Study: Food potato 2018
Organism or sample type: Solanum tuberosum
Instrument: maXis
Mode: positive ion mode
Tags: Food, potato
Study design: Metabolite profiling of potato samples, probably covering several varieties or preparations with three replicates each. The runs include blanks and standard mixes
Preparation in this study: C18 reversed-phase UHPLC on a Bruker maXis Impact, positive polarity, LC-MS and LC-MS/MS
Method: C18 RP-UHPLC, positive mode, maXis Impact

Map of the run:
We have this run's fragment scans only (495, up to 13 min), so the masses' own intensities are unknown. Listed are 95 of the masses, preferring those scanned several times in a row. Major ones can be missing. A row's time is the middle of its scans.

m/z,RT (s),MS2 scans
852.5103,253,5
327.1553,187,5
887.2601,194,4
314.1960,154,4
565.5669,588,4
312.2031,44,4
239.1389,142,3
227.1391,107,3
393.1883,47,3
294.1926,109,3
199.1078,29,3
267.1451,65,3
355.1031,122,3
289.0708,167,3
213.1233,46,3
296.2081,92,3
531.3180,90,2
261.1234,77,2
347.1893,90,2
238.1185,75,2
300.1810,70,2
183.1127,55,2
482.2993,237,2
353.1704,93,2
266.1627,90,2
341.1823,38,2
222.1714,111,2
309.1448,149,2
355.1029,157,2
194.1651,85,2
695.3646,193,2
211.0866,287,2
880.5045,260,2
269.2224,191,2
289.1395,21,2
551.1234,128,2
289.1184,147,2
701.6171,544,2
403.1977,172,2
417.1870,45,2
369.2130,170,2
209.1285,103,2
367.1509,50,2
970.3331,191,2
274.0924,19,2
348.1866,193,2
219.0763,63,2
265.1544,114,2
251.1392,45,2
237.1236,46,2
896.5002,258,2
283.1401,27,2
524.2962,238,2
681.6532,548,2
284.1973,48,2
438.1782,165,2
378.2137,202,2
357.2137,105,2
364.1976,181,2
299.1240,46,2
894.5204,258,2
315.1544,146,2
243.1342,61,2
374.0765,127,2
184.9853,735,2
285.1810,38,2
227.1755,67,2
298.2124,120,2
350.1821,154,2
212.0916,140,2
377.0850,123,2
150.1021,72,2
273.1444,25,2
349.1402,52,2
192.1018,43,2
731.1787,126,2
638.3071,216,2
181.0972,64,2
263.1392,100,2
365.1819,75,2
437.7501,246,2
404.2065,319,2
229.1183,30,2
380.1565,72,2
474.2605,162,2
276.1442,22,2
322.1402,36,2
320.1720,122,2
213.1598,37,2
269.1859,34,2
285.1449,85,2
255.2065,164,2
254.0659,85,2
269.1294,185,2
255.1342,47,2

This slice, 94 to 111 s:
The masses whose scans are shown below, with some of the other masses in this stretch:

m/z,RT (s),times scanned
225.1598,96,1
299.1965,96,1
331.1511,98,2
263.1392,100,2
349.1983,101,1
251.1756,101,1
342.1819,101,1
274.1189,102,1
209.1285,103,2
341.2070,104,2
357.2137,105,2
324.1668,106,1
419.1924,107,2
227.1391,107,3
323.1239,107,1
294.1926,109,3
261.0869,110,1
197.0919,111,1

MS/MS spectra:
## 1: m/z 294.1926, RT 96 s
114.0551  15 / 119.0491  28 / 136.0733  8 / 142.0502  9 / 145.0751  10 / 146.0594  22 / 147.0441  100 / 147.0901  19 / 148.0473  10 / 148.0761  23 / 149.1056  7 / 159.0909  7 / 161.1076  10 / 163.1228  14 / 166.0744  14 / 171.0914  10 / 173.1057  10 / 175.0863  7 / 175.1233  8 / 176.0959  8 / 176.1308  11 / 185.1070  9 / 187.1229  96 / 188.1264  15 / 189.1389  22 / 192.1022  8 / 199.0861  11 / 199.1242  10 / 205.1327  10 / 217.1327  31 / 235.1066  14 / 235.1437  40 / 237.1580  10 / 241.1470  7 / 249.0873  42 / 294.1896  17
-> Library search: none. No confident formula. Fragments with one fitting formula: 171.0914 C11H11N2+, 163.1228 C10H15N2+, 159.0909 C10H11N2+, 145.0751 C9H9N2+.

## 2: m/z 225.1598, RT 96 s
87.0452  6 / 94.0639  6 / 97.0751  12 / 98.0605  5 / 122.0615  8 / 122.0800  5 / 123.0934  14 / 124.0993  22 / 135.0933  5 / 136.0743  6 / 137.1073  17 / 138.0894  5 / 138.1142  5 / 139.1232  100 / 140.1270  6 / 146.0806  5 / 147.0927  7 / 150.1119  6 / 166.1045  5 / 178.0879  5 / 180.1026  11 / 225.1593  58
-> Composition C12H21N2O2+; not identified further. A better scan would help confirm this.
Peaks: m/z 97.0751 C5H9N2+ | m/z 98.0605 C5H8NO+ | m/z 137.1073 C8H13N2+ loss of C4H8O2 | m/z 139.1232 C8H15N2+ loss of C4H6O2 | m/z 180.1026 C10H14NO2+ loss of C2H7N | m/z 225.1593 C12H21N2O2+ (precursor)

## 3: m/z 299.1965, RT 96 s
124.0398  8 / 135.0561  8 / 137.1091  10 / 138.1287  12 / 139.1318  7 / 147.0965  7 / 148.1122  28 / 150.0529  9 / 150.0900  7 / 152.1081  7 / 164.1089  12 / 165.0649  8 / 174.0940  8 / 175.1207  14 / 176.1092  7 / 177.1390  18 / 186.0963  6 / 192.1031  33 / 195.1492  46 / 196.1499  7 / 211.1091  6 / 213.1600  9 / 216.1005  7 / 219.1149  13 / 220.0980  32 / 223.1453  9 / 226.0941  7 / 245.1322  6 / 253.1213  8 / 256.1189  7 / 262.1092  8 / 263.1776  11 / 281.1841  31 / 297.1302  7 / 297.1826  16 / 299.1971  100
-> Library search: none. No confident formula. Fragments with one fitting formula: 148.1122 C10H14N+, 124.0398 C6H6NO2+.

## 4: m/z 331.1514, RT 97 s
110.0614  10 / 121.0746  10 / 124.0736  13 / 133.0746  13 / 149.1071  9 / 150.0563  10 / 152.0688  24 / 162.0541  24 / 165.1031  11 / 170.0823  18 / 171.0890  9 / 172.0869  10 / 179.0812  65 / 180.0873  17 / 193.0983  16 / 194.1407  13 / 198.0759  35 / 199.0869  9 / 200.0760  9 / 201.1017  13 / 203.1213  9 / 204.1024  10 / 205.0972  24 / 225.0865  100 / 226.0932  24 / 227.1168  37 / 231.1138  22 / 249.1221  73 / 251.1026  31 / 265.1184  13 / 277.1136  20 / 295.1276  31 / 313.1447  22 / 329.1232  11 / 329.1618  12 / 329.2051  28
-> Likely calcium adduct ion: CaC11H28N2O5Na+.

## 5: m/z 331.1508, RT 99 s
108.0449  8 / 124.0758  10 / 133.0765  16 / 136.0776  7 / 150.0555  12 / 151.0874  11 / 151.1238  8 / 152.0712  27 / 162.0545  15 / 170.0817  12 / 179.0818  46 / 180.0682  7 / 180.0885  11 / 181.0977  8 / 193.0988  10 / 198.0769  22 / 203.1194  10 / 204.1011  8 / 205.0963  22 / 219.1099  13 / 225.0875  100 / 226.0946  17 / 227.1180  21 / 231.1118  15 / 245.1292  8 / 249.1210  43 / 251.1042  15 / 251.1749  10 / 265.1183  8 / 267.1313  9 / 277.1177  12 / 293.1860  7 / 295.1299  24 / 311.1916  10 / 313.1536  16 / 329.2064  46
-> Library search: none. No confident formula. Precursor loses 2 H2O to 295.1299, 3 H2O to 277.1177, C6H12O6 to 151.0874. Fragments with one fitting formula: 170.0817 C8H12NO3+, 152.0712 C8H10NO2+, 124.0758 C7H10NO+, 108.0449 C6H6NO+.

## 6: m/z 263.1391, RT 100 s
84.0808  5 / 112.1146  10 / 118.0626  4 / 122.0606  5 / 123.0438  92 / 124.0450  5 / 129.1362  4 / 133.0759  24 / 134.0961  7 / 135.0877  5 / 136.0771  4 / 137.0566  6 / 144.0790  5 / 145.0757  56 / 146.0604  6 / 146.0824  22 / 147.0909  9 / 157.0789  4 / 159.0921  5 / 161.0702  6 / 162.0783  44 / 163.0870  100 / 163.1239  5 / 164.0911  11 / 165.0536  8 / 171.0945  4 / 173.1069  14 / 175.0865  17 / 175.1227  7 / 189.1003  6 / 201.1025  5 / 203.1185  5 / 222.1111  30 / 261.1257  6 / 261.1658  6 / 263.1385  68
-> Tentative composition C14H19N2O3+.
Peaks: m/z 84.0808 C5H10N+ | m/z 122.0606 C7H8NO+ | m/z 123.0438 C7H7O2+ | m/z 133.0759 C8H9N2+ | m/z 134.0961 C9H12N+ | m/z 145.0757 C9H9N2+ | m/z 146.0604 C9H8NO+ | m/z 147.0909 C9H11N2+ | m/z 159.0921 C10H11N2+ | m/z 161.0702 C9H9N2O+ | m/z 162.0783 C9H10N2O+• | m/z 163.0870 C9H11N2O+ | m/z 165.0536 C9H9O3+ loss of C5H10N2 | m/z 173.1069 C11H13N2+ loss of C3H6O3 | m/z 175.0865 C10H11N2O+ loss of C4H8O2 | m/z 175.1227 C11H15N2+ loss of C3H4O3 | m/z 201.1025 C12H13N2O+ loss of C2H6O2 | m/z 203.1185 C12H15N2O+ loss of C2H4O2 | m/z 222.1111 C12H16NO3+ loss of C2H3N | m/z 263.1385 C14H19N2O3+ (precursor)

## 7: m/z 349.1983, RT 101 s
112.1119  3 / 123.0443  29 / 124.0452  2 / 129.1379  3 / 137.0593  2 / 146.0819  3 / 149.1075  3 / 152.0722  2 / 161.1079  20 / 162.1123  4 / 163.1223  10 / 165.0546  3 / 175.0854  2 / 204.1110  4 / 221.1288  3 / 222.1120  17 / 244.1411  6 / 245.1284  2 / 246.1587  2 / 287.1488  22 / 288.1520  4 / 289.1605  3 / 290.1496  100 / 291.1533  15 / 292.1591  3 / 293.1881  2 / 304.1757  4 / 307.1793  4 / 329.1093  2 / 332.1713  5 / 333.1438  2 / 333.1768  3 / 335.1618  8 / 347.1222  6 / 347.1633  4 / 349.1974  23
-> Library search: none. Formula candidates: C16H25N6O3+, score 0.10. Fragments with one fitting formula: 163.1223 C10H15N2+, 123.0443 C7H7O2+.

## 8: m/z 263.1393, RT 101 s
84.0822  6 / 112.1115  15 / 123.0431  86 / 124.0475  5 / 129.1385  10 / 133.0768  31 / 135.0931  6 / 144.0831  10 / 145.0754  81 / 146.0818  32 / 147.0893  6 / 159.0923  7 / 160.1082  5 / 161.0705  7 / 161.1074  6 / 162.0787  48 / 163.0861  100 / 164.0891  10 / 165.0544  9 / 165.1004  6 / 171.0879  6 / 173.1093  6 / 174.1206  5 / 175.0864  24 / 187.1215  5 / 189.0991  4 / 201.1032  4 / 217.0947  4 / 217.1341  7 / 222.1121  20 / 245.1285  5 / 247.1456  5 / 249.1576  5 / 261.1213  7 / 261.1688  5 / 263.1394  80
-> Tentative composition C14H19N2O3+.
Peaks: m/z 112.1115 C7H14N+ | m/z 123.0431 C7H7O2+ | m/z 145.0754 C9H9N2+ | m/z 146.0818 C6H12NO3+ | m/z 159.0923 C10H11N2+ | m/z 161.0705 C9H9N2O+ | m/z 161.1074 C10H13N2+ | m/z 162.0787 C9H10N2O+• | m/z 163.0861 C9H11N2O+ | m/z 165.0544 C9H9O3+ loss of C5H10N2 | m/z 175.0864 C10H11N2O+ loss of C4H8O2 | m/z 217.1341 C13H17N2O+ loss of CH2O2 | m/z 222.1121 C12H16NO3+ loss of C2H3N | m/z 245.1285 C14H17N2O2+ loss of H2O | m/z 263.1394 C14H19N2O3+ (precursor)

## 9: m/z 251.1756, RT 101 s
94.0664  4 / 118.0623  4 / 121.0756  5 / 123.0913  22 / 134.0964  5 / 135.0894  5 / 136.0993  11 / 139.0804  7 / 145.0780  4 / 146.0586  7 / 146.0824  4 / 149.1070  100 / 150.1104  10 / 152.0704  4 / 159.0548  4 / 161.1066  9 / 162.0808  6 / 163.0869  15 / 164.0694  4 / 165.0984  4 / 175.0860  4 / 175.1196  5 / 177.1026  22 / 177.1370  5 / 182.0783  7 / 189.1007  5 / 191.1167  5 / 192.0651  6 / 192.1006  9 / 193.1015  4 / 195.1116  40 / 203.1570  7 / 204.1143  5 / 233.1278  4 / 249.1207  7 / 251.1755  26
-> C14H23N2O2+; most likely C14H22N2O2 as [M+H]+. No structure assigned.
Peaks: m/z 121.0756 C7H9N2+ | m/z 123.0913 C7H11N2+ | m/z 134.0964 C9H12N+ | m/z 136.0993 C8H12N2+• | m/z 149.1070 C9H13N2+ | m/z 161.1066 C10H13N2+ loss of C4H10O2 | m/z 163.0869 C9H11N2O+ loss of C5H12O | m/z 164.0694 C9H10NO2+ loss of C5H13N | m/z 177.1026 C10H13N2O+ loss of C4H10O | m/z 191.1167 C11H15N2O+ loss of C3H8O | m/z 192.1006 C11H14NO2+ loss of C3H9N | m/z 195.1116 C10H15N2O2+ loss of C4H8 | m/z 251.1755 C14H23N2O2+ (precursor)
Candidates for C14H22N2O2 [M+H]+, with the chance of each: 4-[6-(dimethylamino)-3-pyridinyl]-2,2-dimethyloxan-4-ol, CN(C)c1ccc(C2(O)CCOC(C)(C)C2)cn1 0.13 | other 0.87

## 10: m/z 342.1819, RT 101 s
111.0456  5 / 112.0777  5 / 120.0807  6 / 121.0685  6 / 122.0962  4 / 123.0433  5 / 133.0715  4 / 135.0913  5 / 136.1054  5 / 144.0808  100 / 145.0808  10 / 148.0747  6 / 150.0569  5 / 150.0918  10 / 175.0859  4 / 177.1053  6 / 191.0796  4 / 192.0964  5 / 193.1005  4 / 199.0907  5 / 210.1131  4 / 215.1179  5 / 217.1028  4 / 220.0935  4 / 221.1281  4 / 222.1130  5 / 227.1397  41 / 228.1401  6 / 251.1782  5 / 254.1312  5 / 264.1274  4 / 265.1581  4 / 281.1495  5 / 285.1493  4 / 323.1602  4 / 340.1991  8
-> C19H24N3O3+; most likely C19H23N3O3 as [M+H]+. No structure assigned.
Peaks: m/z 120.0807 C8H10N+ | m/z 123.0433 C7H7O2+ | m/z 135.0913 C8H11N2+ | m/z 144.0808 C10H10N+ | m/z 148.0747 C9H10NO+ | m/z 150.0918 C9H12NO+ | m/z 175.0859 C10H11N2O+ | m/z 210.1131 C11H16NO3+ | m/z 215.1179 C13H15N2O+ | m/z 221.1281 C12H17N2O2+ | m/z 222.1130 C12H16NO3+ | m/z 227.1397 C11H19N2O3+ | m/z 285.1493 C18H21O3+ loss of CH3N3

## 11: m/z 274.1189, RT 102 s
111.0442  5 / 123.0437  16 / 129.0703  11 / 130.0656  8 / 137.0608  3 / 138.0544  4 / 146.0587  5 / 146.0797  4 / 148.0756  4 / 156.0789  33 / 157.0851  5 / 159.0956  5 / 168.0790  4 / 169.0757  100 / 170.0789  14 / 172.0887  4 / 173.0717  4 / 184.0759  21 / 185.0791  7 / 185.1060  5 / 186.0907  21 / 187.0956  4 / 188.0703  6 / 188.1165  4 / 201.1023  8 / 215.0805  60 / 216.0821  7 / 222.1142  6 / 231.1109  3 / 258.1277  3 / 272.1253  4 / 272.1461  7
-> C14H16N3O3+; most likely C14H15N3O3 as [M+H]+. No structure assigned.
Peaks: m/z 111.0442 C6H7O2+ | m/z 123.0437 C7H7O2+ | m/z 129.0703 C10H9+ | m/z 130.0656 C9H8N+ | m/z 138.0544 C7H8NO2+ | m/z 169.0757 C11H9N2+ | m/z 184.0759 C12H10NO+ loss of C2H6N2O2 | m/z 185.1060 C12H13N2+ loss of C2H3NO3 | m/z 186.0907 C12H12NO+ loss of C2H4N2O2 | m/z 188.0703 C11H10NO2+ loss of C3H6N2O | m/z 201.1023 C12H13N2O+ loss of C2H3NO2 | m/z 215.0805 C12H11N2O2+ loss of C2H5NO
Candidates for C14H15N3O3 [M+H]+, with the chance of each: NC(=O)CC1NC(C(=O)O)Cc2c1[nH]c1ccccc21 (in silico) 0.20 | other 0.80

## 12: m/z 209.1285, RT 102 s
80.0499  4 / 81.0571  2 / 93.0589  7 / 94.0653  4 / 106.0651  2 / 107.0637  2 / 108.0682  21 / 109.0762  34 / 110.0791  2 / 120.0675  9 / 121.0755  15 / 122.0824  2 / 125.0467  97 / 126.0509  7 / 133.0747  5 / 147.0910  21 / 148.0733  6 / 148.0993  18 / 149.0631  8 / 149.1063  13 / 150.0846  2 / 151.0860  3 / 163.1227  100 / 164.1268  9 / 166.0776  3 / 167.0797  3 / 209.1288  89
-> Composition C11H17N2O2+; not identified further. Class: Carboxylic acids and derivatives.
Peaks: m/z 80.0499 C5H6N+ | m/z 94.0653 C6H8N+ | m/z 108.0682 C6H8N2+• | m/z 109.0762 C6H9N2+ | m/z 121.0755 C7H9N2+ loss of C4H8O2 | m/z 125.0467 C6H7NO2+• | m/z 147.0910 C9H11N2+ loss of C2H6O2 | m/z 148.0993 C9H12N2+• | m/z 149.1063 C9H13N2+ loss of C2H4O2 | m/z 163.1227 C10H15N2+ loss of CH2O2 | m/z 209.1288 C11H17N2O2+ (precursor)

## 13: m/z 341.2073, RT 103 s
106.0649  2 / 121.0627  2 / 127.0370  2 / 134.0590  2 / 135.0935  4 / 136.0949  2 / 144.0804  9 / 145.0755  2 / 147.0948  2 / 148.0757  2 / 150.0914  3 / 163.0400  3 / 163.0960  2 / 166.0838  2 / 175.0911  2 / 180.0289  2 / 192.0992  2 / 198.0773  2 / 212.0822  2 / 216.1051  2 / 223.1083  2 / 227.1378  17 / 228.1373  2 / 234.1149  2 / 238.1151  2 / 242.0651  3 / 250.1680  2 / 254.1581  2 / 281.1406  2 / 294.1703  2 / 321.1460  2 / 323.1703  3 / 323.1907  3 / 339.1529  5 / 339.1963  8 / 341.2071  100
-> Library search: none. No confident formula. Fragments with one fitting formula: 150.0914 C9H12NO+, 106.0649 C7H8N+.

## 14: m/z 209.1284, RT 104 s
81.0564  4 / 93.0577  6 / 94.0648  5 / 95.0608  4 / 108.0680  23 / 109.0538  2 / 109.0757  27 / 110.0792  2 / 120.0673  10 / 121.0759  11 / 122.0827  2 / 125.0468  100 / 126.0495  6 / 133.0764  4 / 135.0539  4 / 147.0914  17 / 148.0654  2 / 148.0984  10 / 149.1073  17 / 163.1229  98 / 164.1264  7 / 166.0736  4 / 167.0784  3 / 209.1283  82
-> Composition C11H17N2O2+; not identified further. Class: Carboxylic acids and derivatives.
Peaks: m/z 94.0648 C6H8N+ | m/z 108.0680 C6H8N2+• | m/z 109.0757 C6H9N2+ | m/z 120.0673 C7H8N2+• | m/z 121.0759 C7H9N2+ loss of C4H8O2 | m/z 125.0468 C6H7NO2+• | m/z 147.0914 C9H11N2+ loss of C2H6O2 | m/z 148.0984 C9H12N2+• | m/z 149.1073 C9H13N2+ loss of C2H4O2 | m/z 163.1229 C10H15N2+ loss of CH2O2 | m/z 209.1283 C11H17N2O2+ (precursor)

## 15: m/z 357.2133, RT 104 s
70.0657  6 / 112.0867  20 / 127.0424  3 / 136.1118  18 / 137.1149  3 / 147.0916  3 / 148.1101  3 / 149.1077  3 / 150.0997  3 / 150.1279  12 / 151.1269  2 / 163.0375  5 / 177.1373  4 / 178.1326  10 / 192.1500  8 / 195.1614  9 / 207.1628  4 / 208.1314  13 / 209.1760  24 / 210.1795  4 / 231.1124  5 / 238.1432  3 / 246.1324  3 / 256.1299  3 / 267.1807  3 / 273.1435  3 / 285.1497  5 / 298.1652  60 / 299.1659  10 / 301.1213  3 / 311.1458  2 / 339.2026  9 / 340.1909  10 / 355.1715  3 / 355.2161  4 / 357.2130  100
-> C16H29N4O5+; most likely C16H28N4O5 as [M+H]+. No structure assigned.
Peaks: m/z 70.0657 C4H8N+ | m/z 112.0867 C5H10N3+ | m/z 136.1118 C9H14N+ | m/z 147.0916 C9H11N2+ | m/z 149.1077 C9H13N2+ | m/z 150.1279 C10H16N+ | m/z 177.1373 C11H17N2+ | m/z 178.1326 C10H16N3+ | m/z 192.1500 C11H18N3+ | m/z 208.1314 C10H16N4O+• | m/z 209.1760 C11H21N4+ | m/z 231.1124 C13H15N2O2+ | m/z 238.1432 C13H20NO3+ | m/z 246.1324 C11H20NO5+ | m/z 267.1807 C13H23N4O2+ loss of C3H6O3 | m/z 273.1435 C12H21N2O5+ loss of C4H8N2 | m/z 298.1652 C15H24NO5+ loss of CH5N3 | m/z 339.2026 C16H27N4O4+ loss of H2O | m/z 357.2130 C16H29N4O5+ (precursor)

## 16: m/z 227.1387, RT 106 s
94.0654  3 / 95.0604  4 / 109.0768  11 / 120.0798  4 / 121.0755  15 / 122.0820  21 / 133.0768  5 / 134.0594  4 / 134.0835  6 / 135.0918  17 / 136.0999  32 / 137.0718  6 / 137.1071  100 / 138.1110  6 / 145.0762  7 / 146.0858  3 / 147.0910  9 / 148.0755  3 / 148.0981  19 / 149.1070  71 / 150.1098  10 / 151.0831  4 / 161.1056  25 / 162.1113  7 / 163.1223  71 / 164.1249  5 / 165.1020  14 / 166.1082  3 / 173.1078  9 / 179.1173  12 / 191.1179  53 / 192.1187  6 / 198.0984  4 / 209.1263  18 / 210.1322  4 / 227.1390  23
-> Composition C11H19N2O3+; not identified further. Class: Diazines.
Peaks: m/z 121.0755 C7H9N2+ | m/z 135.0918 C8H11N2+ loss of C3H8O3 | m/z 136.0999 C8H12N2+• | m/z 137.1071 C8H13N2+ loss of C3H6O3 | m/z 145.0762 C9H9N2+ | m/z 147.0910 C9H11N2+ | m/z 149.1070 C9H13N2+ loss of C2H6O3 | m/z 163.1223 C10H15N2+ loss of CH2O2 + H2O | m/z 165.1020 C9H13N2O+ loss of C2H6O2 | m/z 173.1078 C11H13N2+ loss of 3 H2O | m/z 179.1173 C10H15N2O+ loss of CH4O2 | m/z 191.1179 C11H15N2O+ loss of 2 H2O | m/z 227.1390 C11H19N2O3+ (precursor)

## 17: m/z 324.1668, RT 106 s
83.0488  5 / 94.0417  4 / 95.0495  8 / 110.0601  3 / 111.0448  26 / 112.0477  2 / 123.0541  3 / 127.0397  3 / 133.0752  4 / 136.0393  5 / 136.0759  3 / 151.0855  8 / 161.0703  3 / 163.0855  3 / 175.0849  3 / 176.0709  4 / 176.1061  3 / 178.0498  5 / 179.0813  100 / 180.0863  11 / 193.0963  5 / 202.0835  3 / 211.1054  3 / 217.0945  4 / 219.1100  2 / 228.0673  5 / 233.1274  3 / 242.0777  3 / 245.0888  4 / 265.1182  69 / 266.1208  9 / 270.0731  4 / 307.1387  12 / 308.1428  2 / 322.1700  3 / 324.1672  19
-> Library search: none. No confident formula. Precursor loses NH3 to 307.1387. Fragments with one fitting formula: 95.0495 C6H7O+.

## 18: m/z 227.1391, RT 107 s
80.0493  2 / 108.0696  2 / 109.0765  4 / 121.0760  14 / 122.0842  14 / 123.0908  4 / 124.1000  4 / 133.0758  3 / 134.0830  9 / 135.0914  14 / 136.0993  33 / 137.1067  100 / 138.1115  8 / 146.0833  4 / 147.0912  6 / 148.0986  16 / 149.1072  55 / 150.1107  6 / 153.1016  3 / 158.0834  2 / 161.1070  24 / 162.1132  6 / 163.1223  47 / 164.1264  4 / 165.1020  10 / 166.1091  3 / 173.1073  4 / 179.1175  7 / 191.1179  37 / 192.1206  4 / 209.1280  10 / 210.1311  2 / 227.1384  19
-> Composition C11H19N2O3+; not identified further. Class: Diazines.
Peaks: m/z 121.0760 C7H9N2+ | m/z 122.0842 C7H10N2+• | m/z 123.0908 C7H11N2+ | m/z 135.0914 C8H11N2+ loss of C3H8O3 | m/z 136.0993 C8H12N2+• | m/z 137.1067 C8H13N2+ loss of C3H6O3 | m/z 147.0912 C9H11N2+ | m/z 148.0986 C9H12N2+• | m/z 149.1072 C9H13N2+ loss of C2H6O3 | m/z 161.1070 C10H13N2+ | m/z 163.1223 C10H15N2+ loss of CH2O2 + H2O | m/z 165.1020 C9H13N2O+ loss of C2H6O2 | m/z 173.1073 C11H13N2+ loss of 3 H2O | m/z 179.1175 C10H15N2O+ loss of CH4O2 | m/z 191.1179 C11H15N2O+ loss of 2 H2O | m/z 209.1280 C11H17N2O2+ loss of H2O | m/z 227.1384 C11H19N2O3+ (precursor)

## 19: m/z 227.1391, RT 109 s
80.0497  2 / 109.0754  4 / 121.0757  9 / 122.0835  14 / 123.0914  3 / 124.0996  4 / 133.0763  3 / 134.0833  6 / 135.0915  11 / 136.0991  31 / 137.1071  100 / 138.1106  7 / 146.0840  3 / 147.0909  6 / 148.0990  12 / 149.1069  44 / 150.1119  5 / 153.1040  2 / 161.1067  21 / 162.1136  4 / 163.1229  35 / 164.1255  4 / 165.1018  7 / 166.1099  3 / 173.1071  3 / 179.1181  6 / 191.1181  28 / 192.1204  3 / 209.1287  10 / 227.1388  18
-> C11H19N2O3+; most likely C11H18N2O3 as [M+H]+. No structure assigned.
Peaks: m/z 121.0757 C7H9N2+ | m/z 122.0835 C7H10N2+• | m/z 135.0915 C8H11N2+ loss of C3H8O3 | m/z 136.0991 C8H12N2+• | m/z 137.1071 C8H13N2+ loss of C3H6O3 | m/z 147.0909 C9H11N2+ | m/z 148.0990 C9H12N2+• | m/z 149.1069 C9H13N2+ loss of C2H6O3 | m/z 161.1067 C10H13N2+ | m/z 163.1229 C10H15N2+ loss of CH2O2 + H2O | m/z 165.1018 C9H13N2O+ loss of C2H6O2 | m/z 179.1181 C10H15N2O+ loss of CH4O2 | m/z 191.1181 C11H15N2O+ loss of 2 H2O | m/z 209.1287 C11H17N2O2+ loss of H2O | m/z 227.1388 C11H19N2O3+ (precursor)

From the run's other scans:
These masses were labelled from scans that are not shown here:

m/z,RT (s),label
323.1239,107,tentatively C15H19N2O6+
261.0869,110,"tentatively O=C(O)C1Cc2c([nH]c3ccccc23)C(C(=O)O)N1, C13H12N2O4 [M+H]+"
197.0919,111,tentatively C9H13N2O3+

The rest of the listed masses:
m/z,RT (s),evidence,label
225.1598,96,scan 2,probably C12H21N2O2+
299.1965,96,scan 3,not assigned
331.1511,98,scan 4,probably a calcium adduct ion
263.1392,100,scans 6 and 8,tentatively C14H19N2O3+
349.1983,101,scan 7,not assigned
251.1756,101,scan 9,probably C14H22N2O2 [M+H]+
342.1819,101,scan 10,probably C19H23N3O3 [M+H]+
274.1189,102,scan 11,probably C14H15N3O3 [M+H]+
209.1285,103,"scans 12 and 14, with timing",probably [M+H-H2O]+ of the molecule that gives 227.1391 (C11H18N2O3)
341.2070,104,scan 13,not assigned
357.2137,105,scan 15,probably C16H28N4O5 [M+H]+
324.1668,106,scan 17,not assigned
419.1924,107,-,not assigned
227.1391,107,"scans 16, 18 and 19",probably C11H18N2O3 [M+H]+
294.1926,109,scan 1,not assigned

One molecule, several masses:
- At 107 s, 2 masses probably come from one molecule, C11H18N2O3: 227.1391 [M+H]+ and 209.1285 [M+H-H2O]+.